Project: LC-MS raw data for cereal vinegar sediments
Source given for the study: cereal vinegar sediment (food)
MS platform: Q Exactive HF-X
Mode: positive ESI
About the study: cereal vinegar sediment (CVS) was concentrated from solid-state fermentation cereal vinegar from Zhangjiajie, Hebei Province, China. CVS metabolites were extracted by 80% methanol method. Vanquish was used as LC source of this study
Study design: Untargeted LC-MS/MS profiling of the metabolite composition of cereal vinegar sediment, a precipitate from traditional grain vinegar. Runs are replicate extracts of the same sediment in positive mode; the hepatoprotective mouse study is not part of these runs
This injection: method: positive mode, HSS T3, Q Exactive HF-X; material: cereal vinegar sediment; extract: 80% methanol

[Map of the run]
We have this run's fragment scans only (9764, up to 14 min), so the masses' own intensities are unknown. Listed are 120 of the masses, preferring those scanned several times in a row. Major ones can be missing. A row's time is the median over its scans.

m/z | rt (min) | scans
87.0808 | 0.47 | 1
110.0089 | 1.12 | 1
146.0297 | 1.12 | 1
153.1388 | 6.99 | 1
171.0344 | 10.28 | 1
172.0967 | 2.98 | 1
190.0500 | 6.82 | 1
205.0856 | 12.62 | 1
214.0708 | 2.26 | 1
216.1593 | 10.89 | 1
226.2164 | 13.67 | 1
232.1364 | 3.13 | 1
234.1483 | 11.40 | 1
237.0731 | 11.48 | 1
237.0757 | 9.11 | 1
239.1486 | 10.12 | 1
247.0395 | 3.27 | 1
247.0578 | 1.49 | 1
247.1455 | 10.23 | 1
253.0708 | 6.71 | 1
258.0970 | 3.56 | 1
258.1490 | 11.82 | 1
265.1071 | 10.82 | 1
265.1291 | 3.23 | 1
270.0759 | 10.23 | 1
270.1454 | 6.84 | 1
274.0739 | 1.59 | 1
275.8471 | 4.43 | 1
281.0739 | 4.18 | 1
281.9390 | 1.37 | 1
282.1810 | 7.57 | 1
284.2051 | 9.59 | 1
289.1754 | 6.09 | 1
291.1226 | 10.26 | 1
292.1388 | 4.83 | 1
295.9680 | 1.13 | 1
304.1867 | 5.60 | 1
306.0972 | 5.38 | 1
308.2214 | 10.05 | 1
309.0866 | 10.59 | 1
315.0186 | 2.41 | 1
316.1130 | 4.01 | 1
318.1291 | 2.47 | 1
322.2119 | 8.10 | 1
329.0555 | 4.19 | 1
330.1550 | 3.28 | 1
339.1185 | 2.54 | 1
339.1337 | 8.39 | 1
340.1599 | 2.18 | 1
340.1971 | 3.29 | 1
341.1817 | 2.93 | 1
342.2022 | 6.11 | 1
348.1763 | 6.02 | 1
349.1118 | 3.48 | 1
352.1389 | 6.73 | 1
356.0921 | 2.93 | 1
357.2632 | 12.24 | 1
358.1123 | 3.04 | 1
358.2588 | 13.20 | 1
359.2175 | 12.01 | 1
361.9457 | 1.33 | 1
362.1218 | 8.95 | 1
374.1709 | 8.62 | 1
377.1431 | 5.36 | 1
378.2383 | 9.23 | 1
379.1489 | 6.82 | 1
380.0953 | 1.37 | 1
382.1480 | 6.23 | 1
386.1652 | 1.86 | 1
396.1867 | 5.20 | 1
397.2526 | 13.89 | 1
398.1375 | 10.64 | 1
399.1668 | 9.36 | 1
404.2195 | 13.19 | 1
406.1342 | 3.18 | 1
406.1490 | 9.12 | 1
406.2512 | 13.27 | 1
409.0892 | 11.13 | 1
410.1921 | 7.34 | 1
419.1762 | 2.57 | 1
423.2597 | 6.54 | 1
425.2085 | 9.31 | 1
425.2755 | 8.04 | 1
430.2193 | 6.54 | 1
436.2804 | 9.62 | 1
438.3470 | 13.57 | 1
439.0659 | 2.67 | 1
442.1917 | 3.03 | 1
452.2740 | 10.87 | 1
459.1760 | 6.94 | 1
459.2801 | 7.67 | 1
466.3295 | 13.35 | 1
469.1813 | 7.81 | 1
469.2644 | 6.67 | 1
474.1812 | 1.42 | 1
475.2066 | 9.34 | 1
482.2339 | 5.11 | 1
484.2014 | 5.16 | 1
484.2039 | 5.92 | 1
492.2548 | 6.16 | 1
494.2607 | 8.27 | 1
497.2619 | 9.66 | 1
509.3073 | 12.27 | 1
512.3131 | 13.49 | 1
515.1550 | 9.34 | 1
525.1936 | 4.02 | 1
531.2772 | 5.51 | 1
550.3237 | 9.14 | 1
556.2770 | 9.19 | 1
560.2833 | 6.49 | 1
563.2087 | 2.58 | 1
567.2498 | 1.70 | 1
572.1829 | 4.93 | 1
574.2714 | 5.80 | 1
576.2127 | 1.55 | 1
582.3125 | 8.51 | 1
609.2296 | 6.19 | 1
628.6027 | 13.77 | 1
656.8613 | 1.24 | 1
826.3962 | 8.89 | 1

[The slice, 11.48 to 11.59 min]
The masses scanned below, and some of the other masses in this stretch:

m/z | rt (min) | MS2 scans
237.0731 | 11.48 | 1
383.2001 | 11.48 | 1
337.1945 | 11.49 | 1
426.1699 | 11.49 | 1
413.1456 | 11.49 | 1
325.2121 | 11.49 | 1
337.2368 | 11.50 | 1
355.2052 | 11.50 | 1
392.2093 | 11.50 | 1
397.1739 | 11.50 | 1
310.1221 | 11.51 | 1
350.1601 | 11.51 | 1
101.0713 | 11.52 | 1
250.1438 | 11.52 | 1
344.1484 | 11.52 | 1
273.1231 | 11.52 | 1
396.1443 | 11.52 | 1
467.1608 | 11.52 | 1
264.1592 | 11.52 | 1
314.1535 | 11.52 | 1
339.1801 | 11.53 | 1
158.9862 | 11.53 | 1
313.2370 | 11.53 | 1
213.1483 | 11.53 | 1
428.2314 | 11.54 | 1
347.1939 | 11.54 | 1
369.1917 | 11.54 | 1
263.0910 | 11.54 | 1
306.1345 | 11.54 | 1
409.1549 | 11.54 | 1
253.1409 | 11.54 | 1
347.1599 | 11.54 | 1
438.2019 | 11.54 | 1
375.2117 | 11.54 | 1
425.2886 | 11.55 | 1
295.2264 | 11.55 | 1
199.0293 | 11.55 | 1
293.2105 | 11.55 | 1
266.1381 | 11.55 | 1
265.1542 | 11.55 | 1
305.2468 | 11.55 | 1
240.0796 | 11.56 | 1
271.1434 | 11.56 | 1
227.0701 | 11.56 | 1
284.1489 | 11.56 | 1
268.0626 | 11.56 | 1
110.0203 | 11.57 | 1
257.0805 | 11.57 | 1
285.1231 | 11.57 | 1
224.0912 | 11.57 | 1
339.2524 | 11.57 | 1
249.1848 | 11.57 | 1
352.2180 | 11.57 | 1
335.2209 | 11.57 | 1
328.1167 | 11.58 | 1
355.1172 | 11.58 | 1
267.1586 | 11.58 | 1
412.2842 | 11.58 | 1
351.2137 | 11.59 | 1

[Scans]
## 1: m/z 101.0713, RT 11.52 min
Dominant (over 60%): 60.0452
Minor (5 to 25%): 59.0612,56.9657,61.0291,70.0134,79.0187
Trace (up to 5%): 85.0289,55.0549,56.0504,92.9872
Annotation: Best ion formula, uncertain: C4H9N2O+.
Assigned peaks:
- 59.0612: C2H7N2+ loss of C2H2O
- 60.0452: C2H6NO+ loss of C2H3N

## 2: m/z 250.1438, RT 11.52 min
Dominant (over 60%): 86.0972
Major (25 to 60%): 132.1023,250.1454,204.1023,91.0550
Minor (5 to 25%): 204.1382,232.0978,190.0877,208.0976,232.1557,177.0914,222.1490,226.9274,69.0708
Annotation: Composition C14H20NO3+; not identified further. Class: Carboxylic acids and derivatives.
Assigned peaks:
- 69.0708: C5H9+ loss of C9H11NO3
- 86.0972: C5H12N+ loss of C9H8O3
- 91.0550: C7H7+ loss of C7H13NO3
- 132.1023: C6H14NO2+ loss of C8H6O
- 177.0914: C11H13O2+ loss of C3H7NO
- 190.0877: C11H12NO2+ loss of C3H8O
- 204.1023: C12H14NO2+ loss of C2H6O
- 208.0976: C11H14NO3+ loss of C3H6
- 222.1490: C13H20NO2+ loss of CO
- 250.1454: precursor

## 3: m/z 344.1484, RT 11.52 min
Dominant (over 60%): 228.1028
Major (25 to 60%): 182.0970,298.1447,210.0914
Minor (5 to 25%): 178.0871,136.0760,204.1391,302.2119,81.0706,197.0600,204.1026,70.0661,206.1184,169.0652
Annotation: Best ion formula, uncertain: C19H22NO5+. A better scan would help confirm this.
Assigned peaks:
- 70.0661: C4H8N+
- 81.0706: C6H9+
- 136.0760: C8H10NO+
- 169.0652: C12H9O+ loss of C7H13NO4
- 178.0871: C10H12NO2+ loss of C9H10O3
- 182.0970: C13H12N+ loss of C6H10O5
- 197.0600: C13H9O2+ loss of C6H13NO3
- 204.1026: C12H14NO2+ loss of C7H8O3
- 204.1391: C13H18NO+ loss of C6H4O4
- 206.1184: C12H16NO2+ loss of C7H6O3
- 210.0914: C14H12NO+ loss of C5H10O4
- 228.1028: C14H14NO2+ loss of C5H8O3
- 298.1447: C18H20NO3+ loss of CH2O2

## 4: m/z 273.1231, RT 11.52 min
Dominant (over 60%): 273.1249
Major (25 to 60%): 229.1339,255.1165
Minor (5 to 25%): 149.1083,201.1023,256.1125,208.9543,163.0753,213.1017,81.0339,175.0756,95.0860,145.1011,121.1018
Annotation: Best ion formula, uncertain: C15H17N2O3+.
Assigned peaks:
- 81.0339: C5H5O+ loss of C10H12N2O2
- 95.0860: C7H11+ loss of C8H6N2O3
- 121.1018: C9H13+ loss of C6H4N2O3
- 145.1011: C11H13+ loss of C4H4N2O3
- 149.1083: C9H13N2+ loss of C6H4O3
- 163.0753: C10H11O2+ loss of C5H6N2O
- 175.0756: C11H11O2+ loss of C4H6N2O
- 201.1023: C12H13N2O+ loss of C3H4O2
- 229.1339: C14H17N2O+ loss of CO2
- 273.1249: precursor

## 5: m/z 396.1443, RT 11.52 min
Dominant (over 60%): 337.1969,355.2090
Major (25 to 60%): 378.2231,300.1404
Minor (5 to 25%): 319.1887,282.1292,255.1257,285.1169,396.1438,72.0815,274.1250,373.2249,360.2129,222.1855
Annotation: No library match. No formula scored well. Mass differences fit C2H8NO4P to 255.1257. By mass alone: 72.0815 C4H10N+.

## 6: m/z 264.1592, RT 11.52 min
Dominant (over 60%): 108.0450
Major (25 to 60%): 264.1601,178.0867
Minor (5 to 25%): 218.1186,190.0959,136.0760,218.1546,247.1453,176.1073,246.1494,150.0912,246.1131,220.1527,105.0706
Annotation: Composition C15H22NO3+; not identified further.
Assigned peaks:
- 105.0706: C8H9+ loss of C7H13NO3
- 108.0450: C6H6NO+ loss of C9H16O2
- 136.0760: C8H10NO+ loss of C7H12O2
- 150.0912: C9H12NO+ loss of C6H10O2
- 176.1073: C11H14NO+ loss of C4H8O2
- 178.0867: C10H12NO2+ loss of C5H10O
- 218.1186: C13H16NO2+ loss of C2H6O
- 218.1546: C14H20NO+ loss of CH2O2
- 246.1494: C15H20NO2+ loss of H2O
- 264.1601: precursor

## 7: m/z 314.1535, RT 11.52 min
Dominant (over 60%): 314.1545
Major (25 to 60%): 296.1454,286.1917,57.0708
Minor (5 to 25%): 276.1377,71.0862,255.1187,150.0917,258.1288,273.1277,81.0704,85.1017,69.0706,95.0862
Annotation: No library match. No formula scored well. Mass differences fit H2O to 296.1454. By mass alone: 150.0917 C9H12NO+, 95.0862 C7H11+, 85.1017 C6H13+, 81.0704 C6H9+, 71.0862 C5H11+, 69.0706 C5H9+.

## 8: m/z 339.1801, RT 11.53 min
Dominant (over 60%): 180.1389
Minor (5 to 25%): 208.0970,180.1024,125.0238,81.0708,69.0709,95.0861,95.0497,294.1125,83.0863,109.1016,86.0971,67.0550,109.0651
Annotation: Best ion formula, uncertain: C18H27O6+. The call may need more than this one scan.

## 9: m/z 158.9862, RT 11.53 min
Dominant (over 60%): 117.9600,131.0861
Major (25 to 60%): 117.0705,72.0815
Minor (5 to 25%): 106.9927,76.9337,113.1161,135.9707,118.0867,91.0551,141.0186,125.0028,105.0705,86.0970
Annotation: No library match. No formula scored well.

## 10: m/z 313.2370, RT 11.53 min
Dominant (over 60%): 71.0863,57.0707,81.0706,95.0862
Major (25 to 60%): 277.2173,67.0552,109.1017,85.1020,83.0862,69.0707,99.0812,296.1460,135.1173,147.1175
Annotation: Composition C18H33O4+; not identified further.
Assigned peaks:
- 57.0707: C4H9+
- 67.0552: C5H7+
- 69.0707: C5H9+
- 71.0863: C5H11+
- 81.0706: C6H9+
- 83.0862: C6H11+
- 85.1020: C6H13+
- 95.0862: C7H11+
- 99.0812: C6H11O+
- 109.1017: C8H13+
- 135.1173: C10H15+ loss of C8H18O4
- 147.1175: C11H15+
- 277.2173: C18H29O2+ loss of 2 H2O

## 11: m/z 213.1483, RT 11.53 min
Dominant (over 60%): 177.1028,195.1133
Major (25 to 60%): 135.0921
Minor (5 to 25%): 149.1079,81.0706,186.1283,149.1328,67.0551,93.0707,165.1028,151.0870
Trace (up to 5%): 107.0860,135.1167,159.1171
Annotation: Likely formula C12H20O3 ([M+H]+, ion C12H21O3+). Much of the strong signal is not assigned to this ion.

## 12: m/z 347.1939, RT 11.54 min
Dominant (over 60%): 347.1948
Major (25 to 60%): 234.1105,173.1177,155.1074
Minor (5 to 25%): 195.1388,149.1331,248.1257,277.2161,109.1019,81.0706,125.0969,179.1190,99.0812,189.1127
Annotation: Best ion formula, uncertain: C17H28N2NaO4+.
Assigned peaks:
- 81.0706: C6H9+
- 99.0812: C6H11O+
- 109.1019: C8H13+
- 125.0969: C8H13O+
- 149.1331: C11H17+ loss of C6H11N2NaO4
- 155.1074: C9H15O2+ loss of C8H13N2NaO2
- 173.1177: C9H17O3+ loss of C8H11N2NaO
- 179.1190: C10H15N2O+ loss of C7H13NaO3
- 189.1127: C9H17O4+ loss of C8H11N2Na
- 195.1388: C12H19O2+ loss of C5H9N2NaO2
- 234.1105: C11H17NNaO3+ loss of C6H11NO
- 347.1948: precursor

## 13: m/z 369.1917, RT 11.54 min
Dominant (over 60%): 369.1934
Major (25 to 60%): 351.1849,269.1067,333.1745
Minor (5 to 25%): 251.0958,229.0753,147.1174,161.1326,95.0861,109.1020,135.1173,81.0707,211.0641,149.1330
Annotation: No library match. No formula scored well. By mass alone: 149.1330 C11H17+, 147.1174 C11H15+, 135.1173 C10H15+, 109.1020 C8H13+, 95.0861 C7H11+, 81.0707 C6H9+.

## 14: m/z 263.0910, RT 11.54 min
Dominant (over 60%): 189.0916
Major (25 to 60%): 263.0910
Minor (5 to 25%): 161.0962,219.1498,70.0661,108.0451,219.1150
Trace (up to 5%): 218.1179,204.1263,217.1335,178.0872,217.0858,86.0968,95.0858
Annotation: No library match. No formula scored well. Mass differences fit C2H2O3 to 189.0916. By mass alone: 108.0451 C6H6NO+.

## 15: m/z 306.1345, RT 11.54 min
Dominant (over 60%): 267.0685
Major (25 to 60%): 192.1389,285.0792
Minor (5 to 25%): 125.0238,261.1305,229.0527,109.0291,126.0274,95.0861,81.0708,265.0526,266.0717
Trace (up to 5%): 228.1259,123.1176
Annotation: Best ion formula, uncertain: C16H20NO5+. A better scan would help confirm this. Much of the strong signal is not assigned to this ion.

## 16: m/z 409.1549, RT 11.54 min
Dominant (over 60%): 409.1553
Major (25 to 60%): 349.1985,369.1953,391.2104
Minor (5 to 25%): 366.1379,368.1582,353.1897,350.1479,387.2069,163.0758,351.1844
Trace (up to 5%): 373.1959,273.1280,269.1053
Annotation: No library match. No formula scored well.

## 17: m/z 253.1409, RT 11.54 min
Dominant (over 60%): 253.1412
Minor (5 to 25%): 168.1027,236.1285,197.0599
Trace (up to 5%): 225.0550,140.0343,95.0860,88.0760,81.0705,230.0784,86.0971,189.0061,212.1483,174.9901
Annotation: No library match. No formula scored well. By mass alone: 95.0860 C7H11+, 88.0760 C4H10NO+, 86.0971 C5H12N+, 81.0705 C6H9+.

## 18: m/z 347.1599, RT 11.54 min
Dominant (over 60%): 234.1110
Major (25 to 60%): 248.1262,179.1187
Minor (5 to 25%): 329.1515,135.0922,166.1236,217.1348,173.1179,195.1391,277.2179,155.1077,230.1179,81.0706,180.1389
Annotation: Best ion formula, uncertain: C18H23N2O5+. Another ion of the same compound would help confirm this.
Assigned peaks:
- 81.0706: C6H9+
- 135.0922: C8H11N2+
- 155.1077: C9H15O2+ loss of C9H8N2O3
- 166.1236: C10H16NO+ loss of C8H7NO4
- 173.1179: C9H17O3+ loss of C9H6N2O2
- 179.1187: C10H15N2O+ loss of C8H8O4
- 180.1389: C11H18NO+ loss of C7H5NO4
- 195.1391: C12H19O2+ loss of C6H4N2O3
- 217.1348: C13H17N2O+ loss of C5H6O4
- 230.1179: C14H16NO2+ loss of C4H7NO3
- 329.1515: C18H21N2O4+ loss of H2O

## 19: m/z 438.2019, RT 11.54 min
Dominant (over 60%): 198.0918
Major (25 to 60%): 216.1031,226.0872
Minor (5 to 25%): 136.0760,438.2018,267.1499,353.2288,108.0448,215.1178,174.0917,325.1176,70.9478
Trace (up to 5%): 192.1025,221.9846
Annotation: Best ion formula, uncertain: C24H28N3O5+.
Assigned peaks:
- 108.0448: C6H6NO+
- 136.0760: C8H10NO+
- 174.0917: C11H12NO+
- 192.1025: C11H14NO2+
- 198.0918: C13H12NO+
- 216.1031: C13H14NO2+
- 226.0872: C14H12NO2+
- 267.1499: C17H19N2O+ loss of C7H9NO4
- 438.2018: precursor

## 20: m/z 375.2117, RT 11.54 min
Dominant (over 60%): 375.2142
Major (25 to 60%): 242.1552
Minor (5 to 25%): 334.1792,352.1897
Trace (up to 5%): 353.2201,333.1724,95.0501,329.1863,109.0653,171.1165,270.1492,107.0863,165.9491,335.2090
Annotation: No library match. No formula scored well. By mass alone: 109.0653 C7H9O+, 107.0863 C8H11+, 95.0501 C6H7O+.

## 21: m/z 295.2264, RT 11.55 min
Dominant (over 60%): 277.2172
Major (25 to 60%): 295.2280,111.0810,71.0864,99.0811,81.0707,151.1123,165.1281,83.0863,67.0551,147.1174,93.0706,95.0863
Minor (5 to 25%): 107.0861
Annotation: Composition C18H31O3+; not identified further. Class: Fatty Acyls.
Assigned peaks:
- 67.0551: C5H7+
- 71.0864: C5H11+
- 81.0707: C6H9+
- 83.0863: C6H11+
- 93.0706: C7H9+
- 95.0863: C7H11+
- 99.0811: C6H11O+ loss of C12H20O2
- 107.0861: C8H11+ loss of C10H20O3
- 111.0810: C7H11O+ loss of C11H20O2
- 147.1174: C11H15+ loss of C7H16O3
- 151.1123: C10H15O+ loss of C8H16O2
- 165.1281: C11H17O+ loss of C7H14O2
- 277.2172: C18H29O2+ loss of H2O
- 295.2280: precursor

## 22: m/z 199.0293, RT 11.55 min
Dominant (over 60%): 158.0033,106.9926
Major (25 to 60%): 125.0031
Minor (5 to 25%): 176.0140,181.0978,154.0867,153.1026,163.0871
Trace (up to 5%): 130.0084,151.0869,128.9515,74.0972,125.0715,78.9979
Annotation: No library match. No formula scored well.

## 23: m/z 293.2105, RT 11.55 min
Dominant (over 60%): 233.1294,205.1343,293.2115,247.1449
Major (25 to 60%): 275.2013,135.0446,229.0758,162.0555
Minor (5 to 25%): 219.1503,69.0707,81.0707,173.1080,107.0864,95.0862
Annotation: Best ion formula, uncertain: C18H29O3+. A better scan would help confirm this.

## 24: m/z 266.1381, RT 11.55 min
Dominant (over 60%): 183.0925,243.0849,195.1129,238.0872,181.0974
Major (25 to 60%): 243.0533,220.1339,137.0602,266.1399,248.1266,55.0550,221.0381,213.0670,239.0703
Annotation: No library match. No formula scored well. Mass differences fit CH2O2 to 220.1339. By mass alone: 55.0550 C4H7+.

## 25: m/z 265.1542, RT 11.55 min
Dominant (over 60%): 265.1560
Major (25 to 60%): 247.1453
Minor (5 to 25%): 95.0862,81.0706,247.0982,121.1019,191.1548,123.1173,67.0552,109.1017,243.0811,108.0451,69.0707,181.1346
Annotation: Best ion formula, uncertain: C14H21N2O3+.
Assigned peaks:
- 67.0552: C5H7+ loss of C9H14N2O3
- 69.0707: C5H9+ loss of C9H12N2O3
- 81.0706: C6H9+ loss of C8H12N2O3
- 95.0862: C7H11+ loss of C7H10N2O3
- 108.0451: C6H6NO+ loss of C8H15NO2
- 109.1017: C8H13+ loss of C6H8N2O3
- 121.1019: C9H13+ loss of C5H8N2O3
- 123.1173: C9H15+ loss of C5H6N2O3
- 181.1346: C10H17N2O+ loss of C4H4O2
- 191.1548: C12H19N2+ loss of C2H2O3
- 247.1453: C14H19N2O2+ loss of H2O
- 265.1560: precursor

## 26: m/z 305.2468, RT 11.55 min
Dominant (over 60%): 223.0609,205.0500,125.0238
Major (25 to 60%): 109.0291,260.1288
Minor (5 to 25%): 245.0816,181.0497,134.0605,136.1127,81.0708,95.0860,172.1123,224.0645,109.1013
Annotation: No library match. No formula scored well. By mass alone: 109.1013 C8H13+, 109.0291 C6H5O2+, 95.0860 C7H11+, 81.0708 C6H9+.

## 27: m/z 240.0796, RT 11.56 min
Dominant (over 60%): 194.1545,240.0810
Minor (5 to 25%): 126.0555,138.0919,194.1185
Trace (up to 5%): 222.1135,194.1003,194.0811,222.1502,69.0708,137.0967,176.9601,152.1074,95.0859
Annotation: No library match. No formula scored well. By mass alone: 138.0919 C8H12NO+, 126.0555 C6H8NO2+.

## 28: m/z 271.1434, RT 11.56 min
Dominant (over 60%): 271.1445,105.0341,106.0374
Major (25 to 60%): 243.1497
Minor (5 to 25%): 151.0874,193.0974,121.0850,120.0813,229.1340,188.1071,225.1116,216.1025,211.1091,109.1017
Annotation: Best ion formula, uncertain: C16H19N2O2+.
Assigned peaks:
- 105.0341: C7H5O+ loss of C9H14N2O
- 109.1017: C8H13+ loss of C8H6N2O2
- 120.0813: C8H10N+ loss of C8H9NO2
- 151.0874: C8H11N2O+ loss of C8H8O
- 188.1071: C12H14NO+ loss of C4H5NO
- 193.0974: C10H13N2O2+ loss of C6H6
- 216.1025: C13H14NO2+ loss of C3H5N
- 229.1340: C14H17N2O+ loss of C2H2O
- 243.1497: C15H19N2O+ loss of CO
- 271.1445: precursor

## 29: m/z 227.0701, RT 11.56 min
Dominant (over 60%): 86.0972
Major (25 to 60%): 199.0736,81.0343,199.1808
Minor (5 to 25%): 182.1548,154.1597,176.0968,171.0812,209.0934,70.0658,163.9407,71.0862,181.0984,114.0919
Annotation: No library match. No formula scored well. By mass alone: 86.0972 C5H12N+, 81.0343 C5H5O+, 71.0862 C5H11+, 70.0658 C4H8N+.

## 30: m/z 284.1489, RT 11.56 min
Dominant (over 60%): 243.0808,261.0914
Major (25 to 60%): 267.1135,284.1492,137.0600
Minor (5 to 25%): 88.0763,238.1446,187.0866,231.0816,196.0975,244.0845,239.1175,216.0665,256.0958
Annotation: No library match. No formula scored well. Mass differences fit CH2O2 to 238.1446. By mass alone: 88.0763 C4H10NO+.

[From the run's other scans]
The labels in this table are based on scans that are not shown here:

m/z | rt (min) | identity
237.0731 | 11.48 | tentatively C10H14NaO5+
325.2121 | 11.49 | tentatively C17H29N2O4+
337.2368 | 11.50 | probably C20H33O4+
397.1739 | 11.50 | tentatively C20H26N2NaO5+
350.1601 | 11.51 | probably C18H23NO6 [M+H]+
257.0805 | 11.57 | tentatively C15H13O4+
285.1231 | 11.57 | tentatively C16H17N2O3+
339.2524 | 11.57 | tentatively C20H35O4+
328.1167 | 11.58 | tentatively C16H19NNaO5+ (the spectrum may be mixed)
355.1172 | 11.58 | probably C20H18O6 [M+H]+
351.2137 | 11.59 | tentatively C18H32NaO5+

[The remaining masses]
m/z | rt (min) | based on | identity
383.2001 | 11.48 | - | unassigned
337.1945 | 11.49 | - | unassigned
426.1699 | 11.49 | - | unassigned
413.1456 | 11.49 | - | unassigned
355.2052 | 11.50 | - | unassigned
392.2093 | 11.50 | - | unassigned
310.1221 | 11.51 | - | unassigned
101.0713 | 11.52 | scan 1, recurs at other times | tentatively C4H9N2O+ (perhaps background, or a peak's tail)
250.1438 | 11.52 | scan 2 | C14H20NO3+
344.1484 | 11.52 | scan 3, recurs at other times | tentatively C19H22NO5+ (perhaps background, or a peak's tail)
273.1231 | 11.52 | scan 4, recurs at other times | tentatively C15H17N2O3+ (perhaps background, or a peak's tail)
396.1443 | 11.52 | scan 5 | unassigned
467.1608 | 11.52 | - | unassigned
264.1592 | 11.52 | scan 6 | C15H22NO3+
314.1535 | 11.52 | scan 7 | unassigned
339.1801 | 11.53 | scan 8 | tentatively C18H27O6+
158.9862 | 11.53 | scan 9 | unassigned
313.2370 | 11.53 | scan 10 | C18H33O4+
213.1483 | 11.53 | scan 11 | probably C12H20O3 [M+H]+ (the spectrum may be mixed)
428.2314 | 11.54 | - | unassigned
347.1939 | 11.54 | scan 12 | tentatively C17H28N2NaO4+
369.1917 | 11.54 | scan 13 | unassigned
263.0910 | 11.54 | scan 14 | unassigned
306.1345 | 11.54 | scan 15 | tentatively C16H20NO5+ (the spectrum may be mixed)
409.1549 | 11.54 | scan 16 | unassigned
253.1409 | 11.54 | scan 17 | unassigned
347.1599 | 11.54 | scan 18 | tentatively C18H23N2O5+
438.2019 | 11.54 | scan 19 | tentatively C24H28N3O5+
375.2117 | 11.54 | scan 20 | unassigned
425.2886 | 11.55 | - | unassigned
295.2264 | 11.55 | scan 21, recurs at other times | C18H31O3+ (perhaps background, or a peak's tail)
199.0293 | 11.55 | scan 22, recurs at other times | unassigned (perhaps background, or a peak's tail)
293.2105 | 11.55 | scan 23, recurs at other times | tentatively C18H29O3+ (perhaps background, or a peak's tail)
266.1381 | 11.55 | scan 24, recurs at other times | unassigned (perhaps background, or a peak's tail)
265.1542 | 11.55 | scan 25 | tentatively C14H21N2O3+
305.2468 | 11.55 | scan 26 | unassigned
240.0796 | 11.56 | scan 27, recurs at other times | unassigned (perhaps background, or a peak's tail)
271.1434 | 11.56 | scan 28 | tentatively C16H19N2O2+
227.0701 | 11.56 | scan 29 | unassigned
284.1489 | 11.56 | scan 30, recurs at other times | unassigned (perhaps background, or a peak's tail)
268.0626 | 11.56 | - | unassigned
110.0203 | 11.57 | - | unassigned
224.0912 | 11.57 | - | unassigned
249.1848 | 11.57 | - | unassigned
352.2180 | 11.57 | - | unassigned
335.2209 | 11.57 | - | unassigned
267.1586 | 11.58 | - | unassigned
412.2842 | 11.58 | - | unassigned